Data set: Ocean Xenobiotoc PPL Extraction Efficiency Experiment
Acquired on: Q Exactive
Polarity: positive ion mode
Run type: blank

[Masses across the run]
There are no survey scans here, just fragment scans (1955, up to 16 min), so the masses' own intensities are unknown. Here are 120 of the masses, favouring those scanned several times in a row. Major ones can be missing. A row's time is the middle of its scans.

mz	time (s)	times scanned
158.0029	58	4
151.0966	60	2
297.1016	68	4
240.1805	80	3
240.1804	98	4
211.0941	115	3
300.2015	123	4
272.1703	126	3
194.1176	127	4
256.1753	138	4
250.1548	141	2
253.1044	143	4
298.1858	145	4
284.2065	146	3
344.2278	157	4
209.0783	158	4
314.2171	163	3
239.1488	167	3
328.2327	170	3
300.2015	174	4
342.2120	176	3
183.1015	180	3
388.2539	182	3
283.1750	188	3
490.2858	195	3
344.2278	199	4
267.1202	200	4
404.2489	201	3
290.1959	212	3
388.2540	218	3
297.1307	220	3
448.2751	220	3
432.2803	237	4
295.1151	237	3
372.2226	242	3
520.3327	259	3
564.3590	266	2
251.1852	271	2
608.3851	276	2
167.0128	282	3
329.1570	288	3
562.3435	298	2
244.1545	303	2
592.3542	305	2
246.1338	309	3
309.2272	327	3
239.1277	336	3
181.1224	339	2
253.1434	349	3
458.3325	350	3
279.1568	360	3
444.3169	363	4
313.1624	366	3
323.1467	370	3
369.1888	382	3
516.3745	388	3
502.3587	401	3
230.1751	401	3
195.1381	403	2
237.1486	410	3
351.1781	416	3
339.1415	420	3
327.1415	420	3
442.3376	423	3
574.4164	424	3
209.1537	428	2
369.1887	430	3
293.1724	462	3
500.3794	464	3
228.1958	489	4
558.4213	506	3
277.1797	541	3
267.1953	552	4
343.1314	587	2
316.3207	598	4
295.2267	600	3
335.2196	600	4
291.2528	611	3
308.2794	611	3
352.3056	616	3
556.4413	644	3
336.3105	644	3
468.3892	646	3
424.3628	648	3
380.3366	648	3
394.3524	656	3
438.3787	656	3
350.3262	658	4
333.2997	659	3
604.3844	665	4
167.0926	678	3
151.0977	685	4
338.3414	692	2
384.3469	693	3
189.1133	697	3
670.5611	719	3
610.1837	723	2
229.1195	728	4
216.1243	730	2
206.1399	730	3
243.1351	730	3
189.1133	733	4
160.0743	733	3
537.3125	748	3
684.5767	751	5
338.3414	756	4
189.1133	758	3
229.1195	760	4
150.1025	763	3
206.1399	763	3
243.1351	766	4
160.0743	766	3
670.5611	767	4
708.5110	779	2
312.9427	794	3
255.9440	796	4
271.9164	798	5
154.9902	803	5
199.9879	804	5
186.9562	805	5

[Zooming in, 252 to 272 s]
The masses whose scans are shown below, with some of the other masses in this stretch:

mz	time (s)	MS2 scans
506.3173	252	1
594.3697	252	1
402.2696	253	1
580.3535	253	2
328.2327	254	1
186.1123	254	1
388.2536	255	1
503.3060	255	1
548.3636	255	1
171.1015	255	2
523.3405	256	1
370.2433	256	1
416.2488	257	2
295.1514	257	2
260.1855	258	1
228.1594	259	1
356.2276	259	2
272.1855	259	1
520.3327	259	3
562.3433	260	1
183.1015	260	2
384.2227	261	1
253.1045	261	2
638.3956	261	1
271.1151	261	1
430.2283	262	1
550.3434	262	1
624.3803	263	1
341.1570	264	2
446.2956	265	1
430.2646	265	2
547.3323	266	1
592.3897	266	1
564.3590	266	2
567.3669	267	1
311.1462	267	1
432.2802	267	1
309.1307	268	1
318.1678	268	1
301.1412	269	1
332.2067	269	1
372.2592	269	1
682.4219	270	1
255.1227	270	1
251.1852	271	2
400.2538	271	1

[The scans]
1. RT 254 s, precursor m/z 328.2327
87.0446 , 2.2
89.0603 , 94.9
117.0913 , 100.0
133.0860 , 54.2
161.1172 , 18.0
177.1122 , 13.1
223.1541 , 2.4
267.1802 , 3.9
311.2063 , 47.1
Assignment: [M+NH4]+ of C14H30O7, probably CCOCCOCCOCCOCCOCCOCCO. Estimated probability 0.73. Likely class: Organooxygen compounds.
Chance of each structure for C14H30O7 [M+NH4]+:
- CCOCCOCCOCCOCCOCCOCCO 73%
- none of these 27%
Assigned peaks:
- m/z 89.0603 C4H9O2+
- m/z 117.0913 C6H13O2+
- m/z 133.0860 C6H13O3+
- m/z 161.1172 C8H17O3+
- m/z 177.1122 C8H17O4+
- m/z 311.2063 C14H31O7+

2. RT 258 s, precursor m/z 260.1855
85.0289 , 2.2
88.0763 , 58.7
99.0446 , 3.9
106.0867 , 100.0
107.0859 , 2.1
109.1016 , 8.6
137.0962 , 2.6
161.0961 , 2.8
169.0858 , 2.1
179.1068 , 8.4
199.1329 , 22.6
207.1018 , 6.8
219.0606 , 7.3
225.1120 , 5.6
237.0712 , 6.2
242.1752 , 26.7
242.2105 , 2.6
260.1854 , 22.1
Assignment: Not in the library, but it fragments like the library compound (O=C(CCCCCCCCCO)N(CCO)CCO) offset by -16.0313 = -CH4. That gives C13H25NO4 ([M+H]+). The formula is firmer than the structure.
Assigned peaks:
- m/z 85.0289 C4H5O2+
- m/z 88.0763 C4H10NO+
- m/z 106.0867 C4H12NO2+
- m/z 107.0859 C8H11+
- m/z 137.0962 C9H13O+
- m/z 199.1329 C11H19O3+
- m/z 242.1752 C13H24NO3+
- m/z 260.1854 precursor

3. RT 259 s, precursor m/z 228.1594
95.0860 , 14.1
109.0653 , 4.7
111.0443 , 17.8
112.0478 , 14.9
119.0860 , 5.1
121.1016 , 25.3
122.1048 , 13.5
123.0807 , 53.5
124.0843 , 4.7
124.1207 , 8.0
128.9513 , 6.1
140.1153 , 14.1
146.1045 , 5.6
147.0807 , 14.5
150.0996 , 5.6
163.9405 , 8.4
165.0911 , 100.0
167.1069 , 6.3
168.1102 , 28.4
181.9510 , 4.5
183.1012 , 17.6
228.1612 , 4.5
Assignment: Ion formula probably C12H22NO3+. Estimated probability 0.86.
Assigned peaks:
- m/z 95.0860 C7H11+
- m/z 109.0653 C7H9O+
- m/z 111.0443 C6H7O2+
- m/z 119.0860 C9H11+
- m/z 121.1016 C9H13+
- m/z 147.0807 C10H11O+
- m/z 165.0911 C10H13O2+
- m/z 167.1069 C10H15O2+
- m/z 183.1012 C10H15O3+
- m/z 228.1612 precursor

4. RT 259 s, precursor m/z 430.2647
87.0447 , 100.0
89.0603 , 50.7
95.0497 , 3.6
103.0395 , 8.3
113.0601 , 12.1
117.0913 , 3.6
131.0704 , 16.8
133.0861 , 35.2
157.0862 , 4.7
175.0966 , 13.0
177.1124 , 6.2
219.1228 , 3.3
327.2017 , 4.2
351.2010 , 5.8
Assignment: Ion C18H40NO10+, likely [M+NH4]+ of C18H36O10; structure open. Estimated probability 0.97. Likely class: Organooxygen compounds.
Chance of each structure for C18H36O10 [M+NH4]+:
- COC(=O)CCOCCOCCOCCOCCOCCOCCOCCO 10%
- O=C(O)CCCOCCOCCOCCOCCOCCOCCOCCO (in silico) 6%
- CC(=O)C(O)COCCOCCOCCOCCOCCOCCOCCO (in silico) 3%
- none of these 81%
Assigned peaks:
- m/z 87.0447 C4H7O2+
- m/z 89.0603 C4H9O2+
- m/z 103.0395 C4H7O3+
- m/z 113.0601 C6H9O2+
- m/z 131.0704 C6H11O3+
- m/z 133.0861 C6H13O3+
- m/z 157.0862 C8H13O3+
- m/z 175.0966 C8H15O4+
- m/z 177.1124 C8H17O4+
- m/z 327.2017 C14H31O8+
- m/z 351.2010 C16H31O8+

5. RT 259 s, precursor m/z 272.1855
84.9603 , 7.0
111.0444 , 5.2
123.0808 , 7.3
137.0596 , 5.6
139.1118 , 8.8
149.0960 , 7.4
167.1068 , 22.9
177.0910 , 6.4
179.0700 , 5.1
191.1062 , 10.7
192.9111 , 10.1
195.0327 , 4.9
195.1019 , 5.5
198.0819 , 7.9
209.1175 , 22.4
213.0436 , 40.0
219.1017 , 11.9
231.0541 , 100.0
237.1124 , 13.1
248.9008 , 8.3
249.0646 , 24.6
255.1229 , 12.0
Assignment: Ion formula probably C14H26NO4+. This spectrum alone may not be enough to confirm it. Much of the strong signal is not assigned to this ion.

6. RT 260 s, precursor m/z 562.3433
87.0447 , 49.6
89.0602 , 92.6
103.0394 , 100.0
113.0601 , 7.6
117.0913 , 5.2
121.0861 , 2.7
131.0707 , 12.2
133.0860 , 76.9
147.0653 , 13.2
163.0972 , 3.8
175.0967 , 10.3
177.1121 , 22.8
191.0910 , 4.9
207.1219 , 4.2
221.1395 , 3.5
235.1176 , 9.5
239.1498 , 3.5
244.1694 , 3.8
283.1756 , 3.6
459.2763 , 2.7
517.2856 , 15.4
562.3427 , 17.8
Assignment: Ion C24H52NO13+, likely [M+NH4]+ of C24H48O13; structure open. Estimated probability 0.99. Likely class: Carboxylic acids and derivatives.
Chance of each structure for C24H48O13 [M+NH4]+:
- CCOC(=O)COCCOCCOCCOCCOCCOCCOCCOCCOCCOCCO (in silico) 19%
- COC(=O)CCOCCOCCOCCOCCOCCOCCOCCOCCOCCOCCO 3%
- none of these 78%
Assigned peaks:
- m/z 87.0447 C4H7O2+
- m/z 89.0602 C4H9O2+
- m/z 103.0394 C4H7O3+
- m/z 113.0601 C6H9O2+
- m/z 117.0913 C6H13O2+
- m/z 131.0707 C6H11O3+
- m/z 133.0860 C6H13O3+
- m/z 147.0653 C6H11O4+
- m/z 175.0967 C8H15O4+
- m/z 177.1121 C8H17O4+
- m/z 191.0910 C8H15O5+
- m/z 235.1176 C10H19O6+
- m/z 517.2856 C22H45O13+
- m/z 562.3427 precursor

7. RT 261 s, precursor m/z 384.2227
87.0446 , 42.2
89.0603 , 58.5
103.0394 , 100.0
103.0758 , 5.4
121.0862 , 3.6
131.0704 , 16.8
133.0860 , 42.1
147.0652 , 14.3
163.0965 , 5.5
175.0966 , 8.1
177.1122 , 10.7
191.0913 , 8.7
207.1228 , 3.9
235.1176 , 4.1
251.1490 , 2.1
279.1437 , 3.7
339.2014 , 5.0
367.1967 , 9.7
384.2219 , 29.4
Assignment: Ion C16H34NO9+, likely [M+NH4]+ of C16H30O9; structure open. Estimated probability 0.93.
Chance of each structure for C16H30O9 [M+NH4]+:
- O=C1COCCOCCOCCOCCOCCOCCOCCO1 (in silico) 19%
- none of these 81%
Assigned peaks:
- m/z 87.0446 C4H7O2+
- m/z 89.0603 C4H9O2+
- m/z 103.0394 C4H7O3+
- m/z 103.0758 C5H11O2+
- m/z 131.0704 C6H11O3+
- m/z 133.0860 C6H13O3+
- m/z 147.0652 C6H11O4+
- m/z 163.0965 C7H15O4+
- m/z 175.0966 C8H15O4+
- m/z 177.1122 C8H17O4+
- m/z 191.0913 C8H15O5+
- m/z 235.1176 C10H19O6+
- m/z 339.2014 C15H31O8+
- m/z 367.1967 C16H31O9+
- m/z 384.2219 precursor

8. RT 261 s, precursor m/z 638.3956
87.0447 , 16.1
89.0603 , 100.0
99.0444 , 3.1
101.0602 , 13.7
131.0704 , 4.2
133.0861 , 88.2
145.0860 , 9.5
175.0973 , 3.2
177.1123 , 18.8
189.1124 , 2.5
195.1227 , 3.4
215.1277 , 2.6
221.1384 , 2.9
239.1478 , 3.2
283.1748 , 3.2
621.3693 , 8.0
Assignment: Ion C27H60NO15+, likely [M+NH4]+ of C27H56O15; structure open. Estimated probability 0.96. Likely class: Glycerolipids.
Chance of each structure for C27H56O15 [M+NH4]+:
- OCCOCCOCCOCCOCCOCCOCCOCCOCCOCCOCCOCOCCOCCO 11%
- OCCOCCOCCOCCOCCOCCOCC(O)COCCOCCOCCOCCOCCOCCO (in silico) 10%
- none of these 79%
Assigned peaks:
- m/z 87.0447 C4H7O2+
- m/z 89.0603 C4H9O2+
- m/z 101.0602 C5H9O2+
- m/z 131.0704 C6H11O3+
- m/z 133.0861 C6H13O3+
- m/z 145.0860 C7H13O3+
- m/z 177.1123 C8H17O4+
- m/z 621.3693 C27H57O15+

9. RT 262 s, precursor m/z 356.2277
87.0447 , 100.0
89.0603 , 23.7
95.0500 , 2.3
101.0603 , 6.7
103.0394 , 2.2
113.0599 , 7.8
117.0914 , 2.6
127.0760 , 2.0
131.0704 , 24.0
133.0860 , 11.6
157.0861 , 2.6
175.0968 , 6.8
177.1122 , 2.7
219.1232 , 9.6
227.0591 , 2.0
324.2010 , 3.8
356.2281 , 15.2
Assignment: Ion C15H34NO8+, likely [M+NH4]+ of C15H30O8; structure open. Estimated probability 0.80.
Assigned peaks:
- m/z 87.0447 C4H7O2+
- m/z 89.0603 C4H9O2+
- m/z 101.0603 C5H9O2+
- m/z 113.0599 C6H9O2+
- m/z 131.0704 C6H11O3+
- m/z 133.0860 C6H13O3+
- m/z 175.0968 C8H15O4+
- m/z 356.2281 precursor

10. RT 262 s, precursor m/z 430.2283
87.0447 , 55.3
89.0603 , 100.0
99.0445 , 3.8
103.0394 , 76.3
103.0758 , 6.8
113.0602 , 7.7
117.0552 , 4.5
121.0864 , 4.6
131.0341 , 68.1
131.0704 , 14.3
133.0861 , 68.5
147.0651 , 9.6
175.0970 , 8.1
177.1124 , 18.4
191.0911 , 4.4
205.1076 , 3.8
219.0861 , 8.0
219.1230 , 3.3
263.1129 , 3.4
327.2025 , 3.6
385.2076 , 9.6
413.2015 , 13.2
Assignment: Ion C17H36NO11+, likely [M+NH4]+ of C17H32O11; structure open. Estimated probability 0.98. Likely class: Carboxylic acids and derivatives.
Assigned peaks:
- m/z 87.0447 C4H7O2+
- m/z 89.0603 C4H9O2+
- m/z 103.0394 C4H7O3+
- m/z 103.0758 C5H11O2+
- m/z 113.0602 C6H9O2+
- m/z 117.0552 C5H9O3+
- m/z 121.0864 C5H13O3+
- m/z 131.0341 C5H7O4+
- m/z 131.0704 C6H11O3+
- m/z 133.0861 C6H13O3+
- m/z 147.0651 C6H11O4+
- m/z 175.0970 C8H15O4+
- m/z 177.1124 C8H17O4+
- m/z 191.0911 C8H15O5+
- m/z 219.0861 C9H15O6+
- m/z 385.2076 C16H33O10+
- m/z 413.2015 C17H33O11+

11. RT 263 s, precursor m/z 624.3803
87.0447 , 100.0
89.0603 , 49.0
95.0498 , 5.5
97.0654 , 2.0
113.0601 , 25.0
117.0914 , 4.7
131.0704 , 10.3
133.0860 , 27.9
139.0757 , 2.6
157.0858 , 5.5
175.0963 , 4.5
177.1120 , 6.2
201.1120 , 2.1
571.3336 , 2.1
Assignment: By mass alone: 133.0860 C6H13O3+, 131.0704 C6H11O3+, 113.0601 C6H9O2+, 95.0498 C6H7O+, 89.0603 C4H9O2+, 87.0447 C4H7O2+.

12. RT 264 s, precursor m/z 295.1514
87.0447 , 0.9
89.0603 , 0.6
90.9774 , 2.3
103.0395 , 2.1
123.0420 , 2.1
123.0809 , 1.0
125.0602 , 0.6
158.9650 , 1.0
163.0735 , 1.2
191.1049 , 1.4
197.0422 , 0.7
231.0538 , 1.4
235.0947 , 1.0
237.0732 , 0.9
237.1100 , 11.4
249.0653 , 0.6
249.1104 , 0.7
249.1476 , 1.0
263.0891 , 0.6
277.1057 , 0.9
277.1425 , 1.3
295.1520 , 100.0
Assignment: Ion formula probably C14H24NaO5+. Estimated probability 0.63.
Assigned peaks:
- m/z 87.0447 C4H7O2+
- m/z 89.0603 C4H9O2+
- m/z 103.0395 C4H7O3+
- m/z 123.0420 C5H8NaO2+
- m/z 125.0602 C7H9O2+
- m/z 163.0735 C8H12NaO2+
- m/z 191.1049 C10H16NaO2+
- m/z 197.0422 C7H10NaO5+
- m/z 235.0947 C11H16NaO4+
- m/z 237.0732 C10H14NaO5+
- m/z 237.1100 C11H18NaO4+
- m/z 249.1104 C12H18NaO4+
- m/z 249.1476 C13H22NaO3+
- m/z 277.1425 C14H22NaO4+
- m/z 295.1520 precursor

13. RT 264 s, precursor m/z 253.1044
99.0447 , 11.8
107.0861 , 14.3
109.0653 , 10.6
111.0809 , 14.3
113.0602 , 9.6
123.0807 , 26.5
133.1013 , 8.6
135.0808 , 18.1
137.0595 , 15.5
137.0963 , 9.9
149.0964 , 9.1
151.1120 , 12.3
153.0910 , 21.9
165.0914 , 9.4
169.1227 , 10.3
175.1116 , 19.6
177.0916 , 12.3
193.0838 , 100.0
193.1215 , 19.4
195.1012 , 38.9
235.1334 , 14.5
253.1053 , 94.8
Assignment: Ion C11H18NaO5+, likely [M+Na]+ of C11H18O5; structure open. Estimated probability 0.81.
Assigned peaks:
- m/z 99.0447 C5H7O2+
- m/z 107.0861 C8H11+
- m/z 109.0653 C7H9O+
- m/z 111.0809 C7H11O+
- m/z 113.0602 C6H9O2+
- m/z 133.1013 C10H13+
- m/z 135.0808 C9H11O+
- m/z 137.0595 C8H9O2+
- m/z 137.0963 C9H13O+
- m/z 149.0964 C10H13O+
- m/z 151.1120 C10H15O+
- m/z 153.0910 C9H13O2+
- m/z 165.0914 C10H13O2+
- m/z 169.1227 C10H17O2+
- m/z 177.0916 C11H13O2+
- m/z 193.0838 C9H14NaO3+
- m/z 253.1053 precursor

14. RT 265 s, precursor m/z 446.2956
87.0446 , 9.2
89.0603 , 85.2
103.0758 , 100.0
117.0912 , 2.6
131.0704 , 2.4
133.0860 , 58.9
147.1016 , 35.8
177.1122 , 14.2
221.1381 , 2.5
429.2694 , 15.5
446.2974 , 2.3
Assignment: Ion C19H44NO10+, likely [M+NH4]+ of C19H40O10; structure open. Estimated probability 0.98. Likely class: Organooxygen compounds.
Chance of each structure for C19H40O10 [M+NH4]+:
- nonaethylene glycol monomethyl ether, COCCOCCOCCOCCOCCOCCOCCOCCOCCO 50%
- none of these 50%
Assigned peaks:
- m/z 87.0446 C4H7O2+
- m/z 89.0603 C4H9O2+
- m/z 103.0758 C5H11O2+
- m/z 133.0860 C6H13O3+
- m/z 147.1016 C7H15O3+
- m/z 177.1122 C8H17O4+
- m/z 429.2694 C19H41O10+
- m/z 446.2974 precursor

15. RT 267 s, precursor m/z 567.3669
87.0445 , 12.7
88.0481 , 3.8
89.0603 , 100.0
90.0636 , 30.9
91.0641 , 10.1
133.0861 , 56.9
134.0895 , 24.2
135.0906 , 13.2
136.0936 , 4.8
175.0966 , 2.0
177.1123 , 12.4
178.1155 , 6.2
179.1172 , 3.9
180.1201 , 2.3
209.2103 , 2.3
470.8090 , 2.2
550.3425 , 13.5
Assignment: Neutral losses: NH3 to 550.3425. By mass alone: 133.0861 C6H13O3+, 89.0603 C4H9O2+, 87.0445 C4H7O2+.

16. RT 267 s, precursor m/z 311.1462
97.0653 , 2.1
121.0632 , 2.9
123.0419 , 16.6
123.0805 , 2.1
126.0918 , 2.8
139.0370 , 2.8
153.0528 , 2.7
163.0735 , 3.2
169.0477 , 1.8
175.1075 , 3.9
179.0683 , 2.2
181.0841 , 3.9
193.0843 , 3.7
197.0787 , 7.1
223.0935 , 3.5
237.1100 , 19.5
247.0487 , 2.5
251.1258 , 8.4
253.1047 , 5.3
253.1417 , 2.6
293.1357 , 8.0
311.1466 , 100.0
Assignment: Ion C14H24NaO6+, likely [M+Na]+ of C14H24O6; structure open. Estimated probability 0.78.
Assigned peaks:
- m/z 97.0653 C6H9O+
- m/z 121.0632 C6H10NaO+
- m/z 123.0419 C5H8NaO2+
- m/z 139.0370 C5H8NaO3+
- m/z 153.0528 C6H10NaO3+
- m/z 163.0735 C8H12NaO2+
- m/z 169.0477 C6H10NaO4+
- m/z 179.0683 C8H12NaO3+
- m/z 181.0841 C8H14NaO3+
- m/z 193.0843 C9H14NaO3+
- m/z 197.0787 C8H14NaO4+
- m/z 237.1100 C11H18NaO4+
- m/z 251.1258 C12H20NaO4+
- m/z 253.1047 C11H18NaO5+
- m/z 253.1417 C12H22NaO4+
- m/z 293.1357 C14H22NaO5+
- m/z 311.1466 precursor

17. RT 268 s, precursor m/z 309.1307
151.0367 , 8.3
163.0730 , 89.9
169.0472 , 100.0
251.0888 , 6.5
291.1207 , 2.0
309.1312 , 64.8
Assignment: Ion C14H22NaO6+, likely [M+Na]+ of C14H22O6; structure open. Estimated probability 0.99.
Assigned peaks:
- m/z 151.0367 C6H8NaO3+
- m/z 163.0730 C8H12NaO2+
- m/z 169.0472 C6H10NaO4+
- m/z 251.0888 C11H16NaO5+
- m/z 309.1312 precursor

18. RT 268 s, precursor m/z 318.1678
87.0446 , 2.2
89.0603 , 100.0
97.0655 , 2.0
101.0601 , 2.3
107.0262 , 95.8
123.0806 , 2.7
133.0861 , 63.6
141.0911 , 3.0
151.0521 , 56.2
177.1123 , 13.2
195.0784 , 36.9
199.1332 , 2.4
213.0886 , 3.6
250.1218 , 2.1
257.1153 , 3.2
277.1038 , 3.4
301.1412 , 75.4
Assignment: [M+NH4]+ of C12H25ClO6; best candidate, uncertain: OCCOCCOCCOCCOCCOCCCl. Estimated probability 0.54.
Chance of each structure for C12H25ClO6 [M+NH4]+:
- OCCOCCOCCOCCOCCOCCCl 54%
- none of these 46%
Assigned peaks:
- m/z 89.0603 C4H9O2+
- m/z 107.0262 C4H8ClO+
- m/z 133.0861 C6H13O3+
- m/z 151.0521 C6H12ClO2+
- m/z 301.1412 C12H26ClO6+

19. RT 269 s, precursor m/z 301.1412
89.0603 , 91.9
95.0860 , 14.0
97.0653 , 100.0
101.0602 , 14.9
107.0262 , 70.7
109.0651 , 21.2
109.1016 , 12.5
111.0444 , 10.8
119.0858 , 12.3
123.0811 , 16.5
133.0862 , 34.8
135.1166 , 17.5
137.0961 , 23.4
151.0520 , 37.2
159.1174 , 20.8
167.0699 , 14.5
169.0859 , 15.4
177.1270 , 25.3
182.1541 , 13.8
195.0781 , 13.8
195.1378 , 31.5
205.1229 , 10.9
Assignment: Elutes with scan 18, and the two masses fit one molecule, C12H25ClO6, as [M+NH4]+ there and [M+H]+ here. Going by this scan only: Ion formula probably C16H22NaO4+. Estimated probability 0.67.
Assigned peaks:
- m/z 95.0860 C7H11+
- m/z 97.0653 C6H9O+
- m/z 101.0602 C5H9O2+
- m/z 109.0651 C7H9O+
- m/z 109.1016 C8H13+
- m/z 111.0444 C6H7O2+
- m/z 119.0858 C9H11+
- m/z 135.1166 C10H15+
- m/z 137.0961 C9H13O+
- m/z 159.1174 C12H15+
- m/z 167.0699 C9H11O3+
- m/z 169.0859 C9H13O3+
- m/z 177.1270 C12H17O+
- m/z 195.0781 C12H12NaO+
- m/z 195.1378 C12H19O2+
- m/z 205.1229 C13H17O2+

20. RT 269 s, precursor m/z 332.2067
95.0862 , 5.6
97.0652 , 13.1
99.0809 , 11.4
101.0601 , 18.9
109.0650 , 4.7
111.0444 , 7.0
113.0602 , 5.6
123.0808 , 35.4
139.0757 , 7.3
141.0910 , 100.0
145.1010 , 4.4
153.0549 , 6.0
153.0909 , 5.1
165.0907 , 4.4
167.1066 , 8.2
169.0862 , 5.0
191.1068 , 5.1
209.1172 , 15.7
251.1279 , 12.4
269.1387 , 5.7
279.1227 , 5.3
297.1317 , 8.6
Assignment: Ion C16H30NO6+, likely [M+NH4]+ of C16H26O6; structure open. Estimated probability 0.83.
Assigned peaks:
- m/z 95.0862 C7H11+
- m/z 97.0652 C6H9O+
- m/z 99.0809 C6H11O+
- m/z 101.0601 C5H9O2+
- m/z 109.0650 C7H9O+
- m/z 111.0444 C6H7O2+
- m/z 113.0602 C6H9O2+
- m/z 139.0757 C8H11O2+
- m/z 141.0910 C8H13O2+
- m/z 145.1010 C11H13+
- m/z 153.0549 C8H9O3+
- m/z 153.0909 C9H13O2+
- m/z 165.0907 C10H13O2+
- m/z 167.1066 C10H15O2+
- m/z 169.0862 C9H13O3+
- m/z 251.1279 C14H19O4+
- m/z 269.1387 C14H21O5+

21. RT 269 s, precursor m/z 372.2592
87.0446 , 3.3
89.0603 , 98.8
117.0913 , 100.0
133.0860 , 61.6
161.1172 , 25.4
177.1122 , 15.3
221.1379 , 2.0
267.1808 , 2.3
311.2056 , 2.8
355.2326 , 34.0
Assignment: [M+NH4]+ of C16H34O8, probably CCOCCOCCOCCOCCOCCOCCOCCO. Estimated probability 0.71. Likely class: Organooxygen compounds.
Chance of each structure for C16H34O8 [M+NH4]+:
- CCOCCOCCOCCOCCOCCOCCOCCO 71%
- none of these 29%
Assigned peaks:
- m/z 89.0603 C4H9O2+
- m/z 117.0913 C6H13O2+
- m/z 133.0860 C6H13O3+
- m/z 161.1172 C8H17O3+
- m/z 177.1122 C8H17O4+
- m/z 355.2326 C16H35O8+

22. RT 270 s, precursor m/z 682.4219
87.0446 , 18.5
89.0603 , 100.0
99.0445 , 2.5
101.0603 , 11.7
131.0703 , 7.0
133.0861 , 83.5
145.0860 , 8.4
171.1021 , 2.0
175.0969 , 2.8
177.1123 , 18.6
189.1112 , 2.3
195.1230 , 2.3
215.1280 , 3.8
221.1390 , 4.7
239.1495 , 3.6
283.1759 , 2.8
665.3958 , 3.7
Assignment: Ion C29H64NO16+, likely [M+NH4]+ of C29H60O16; structure open. Estimated probability 0.79.
Chance of each structure for C29H60O16 [M+NH4]+:
- OCCOCCOCCOCCOCCOCCOCCOCC(O)COCCOCCOCCOCCOCCOCCO (in silico) 9%
- COC(O)COCCOCCOCCOCCOCCOCCOCCOCCOCCOCCOCCOCCOCCO 5%
- OCCOCCOCCOCCOCCOCCOCC(O)CC(O)COCCOCCOCCOCCOCCOCCO (in silico) 3%
- none of these 83%
Assigned peaks:
- m/z 87.0446 C4H7O2+
- m/z 89.0603 C4H9O2+
- m/z 101.0603 C5H9O2+
- m/z 131.0703 C6H11O3+
- m/z 133.0861 C6H13O3+
- m/z 145.0860 C7H13O3+
- m/z 177.1123 C8H17O4+
- m/z 221.1390 C10H21O5+

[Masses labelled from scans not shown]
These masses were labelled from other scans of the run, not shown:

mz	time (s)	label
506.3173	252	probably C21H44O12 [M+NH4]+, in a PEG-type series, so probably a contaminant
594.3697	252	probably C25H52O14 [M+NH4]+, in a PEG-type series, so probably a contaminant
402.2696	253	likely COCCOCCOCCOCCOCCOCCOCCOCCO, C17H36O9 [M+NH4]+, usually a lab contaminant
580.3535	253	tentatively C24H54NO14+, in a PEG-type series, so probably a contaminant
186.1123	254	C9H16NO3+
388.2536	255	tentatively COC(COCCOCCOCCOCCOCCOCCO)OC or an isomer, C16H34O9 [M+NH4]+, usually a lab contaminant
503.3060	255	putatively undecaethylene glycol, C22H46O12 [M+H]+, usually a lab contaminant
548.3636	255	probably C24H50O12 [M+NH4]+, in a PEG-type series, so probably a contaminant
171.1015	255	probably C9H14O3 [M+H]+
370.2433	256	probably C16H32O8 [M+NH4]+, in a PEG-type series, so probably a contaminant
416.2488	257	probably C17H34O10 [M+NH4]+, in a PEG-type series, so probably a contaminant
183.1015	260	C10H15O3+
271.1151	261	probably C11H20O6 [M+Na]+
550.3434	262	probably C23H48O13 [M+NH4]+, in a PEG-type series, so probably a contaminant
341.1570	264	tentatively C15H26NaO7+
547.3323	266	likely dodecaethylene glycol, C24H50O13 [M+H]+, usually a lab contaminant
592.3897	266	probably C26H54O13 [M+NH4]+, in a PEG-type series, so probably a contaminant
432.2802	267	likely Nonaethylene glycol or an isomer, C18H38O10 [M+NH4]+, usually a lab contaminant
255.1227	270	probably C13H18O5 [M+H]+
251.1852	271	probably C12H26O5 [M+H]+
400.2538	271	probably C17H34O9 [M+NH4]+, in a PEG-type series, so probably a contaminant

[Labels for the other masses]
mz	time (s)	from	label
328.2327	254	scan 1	likely CCOCCOCCOCCOCCOCCOCCO, C14H30O7 [M+NH4]+, usually a lab contaminant
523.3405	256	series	probably an ethoxylated polymer, in a series with steps of C2H4O
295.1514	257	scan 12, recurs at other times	tentatively C14H24NaO5+ (perhaps background, or a peak's tail)
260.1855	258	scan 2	probably C13H25NO4 [M+H]+
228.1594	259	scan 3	tentatively C12H22NO3+
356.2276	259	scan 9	probably C15H30O8 [M+NH4]+, in a PEG-type series, so probably a contaminant
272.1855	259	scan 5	tentatively C14H26NO4+ (the spectrum may be mixed)
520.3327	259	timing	probably [M+NH4]+ of the molecule that gives 503.3060 (putatively undecaethylene glycol), usually a lab contaminant
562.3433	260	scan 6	probably C24H48O13 [M+NH4]+, in a PEG-type series, so probably a contaminant
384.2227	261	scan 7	probably C16H30O9 [M+NH4]+, in a PEG-type series, so probably a contaminant
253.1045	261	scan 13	probably C11H18O5 [M+Na]+
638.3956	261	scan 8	probably C27H56O15 [M+NH4]+, in a PEG-type series, so probably a contaminant
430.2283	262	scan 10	probably C17H32O11 [M+NH4]+
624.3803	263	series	probably an ethoxylated polymer, in a series with steps of C2H4O
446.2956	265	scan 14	probably C19H40O10 [M+NH4]+, in a PEG-type series, so probably a contaminant
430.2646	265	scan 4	probably C18H36O10 [M+NH4]+, in a PEG-type series, so probably a contaminant
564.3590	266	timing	probably [M+NH4]+ of the molecule that gives 547.3323 (likely dodecaethylene glycol), usually a lab contaminant
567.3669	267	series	probably an ethoxylated polymer, in a series with steps of C2H4O
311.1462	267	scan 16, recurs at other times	probably C14H24O6 [M+Na]+ (perhaps background, or a peak's tail)
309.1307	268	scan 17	probably C14H22O6 [M+Na]+
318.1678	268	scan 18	tentatively OCCOCCOCCOCCOCCOCCCl, C12H25ClO6 [M+NH4]+, usually a lab contaminant
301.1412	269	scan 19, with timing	tentatively C16H22NaO4+, though it may just be [M+H]+ of the molecule that gives 318.1678 (tentatively OCCOCCOCCOCCOCCOCCCl), usually a lab contaminant
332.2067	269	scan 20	probably C16H26O6 [M+NH4]+
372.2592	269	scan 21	likely CCOCCOCCOCCOCCOCCOCCOCCO, C16H34O8 [M+NH4]+, usually a lab contaminant
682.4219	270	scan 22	probably C29H60O16 [M+NH4]+, in a PEG-type series, so probably a contaminant

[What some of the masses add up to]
- At 255 s, 2 masses probably come from one molecule, putatively undecaethylene glycol (C22H46O12), usually a lab contaminant: 503.3060 [M+H]+ and 520.3327 [M+NH4]+.
- At 266 s, 2 masses probably come from one molecule, likely dodecaethylene glycol (C24H50O13), usually a lab contaminant: 547.3323 [M+H]+ and 564.3590 [M+NH4]+.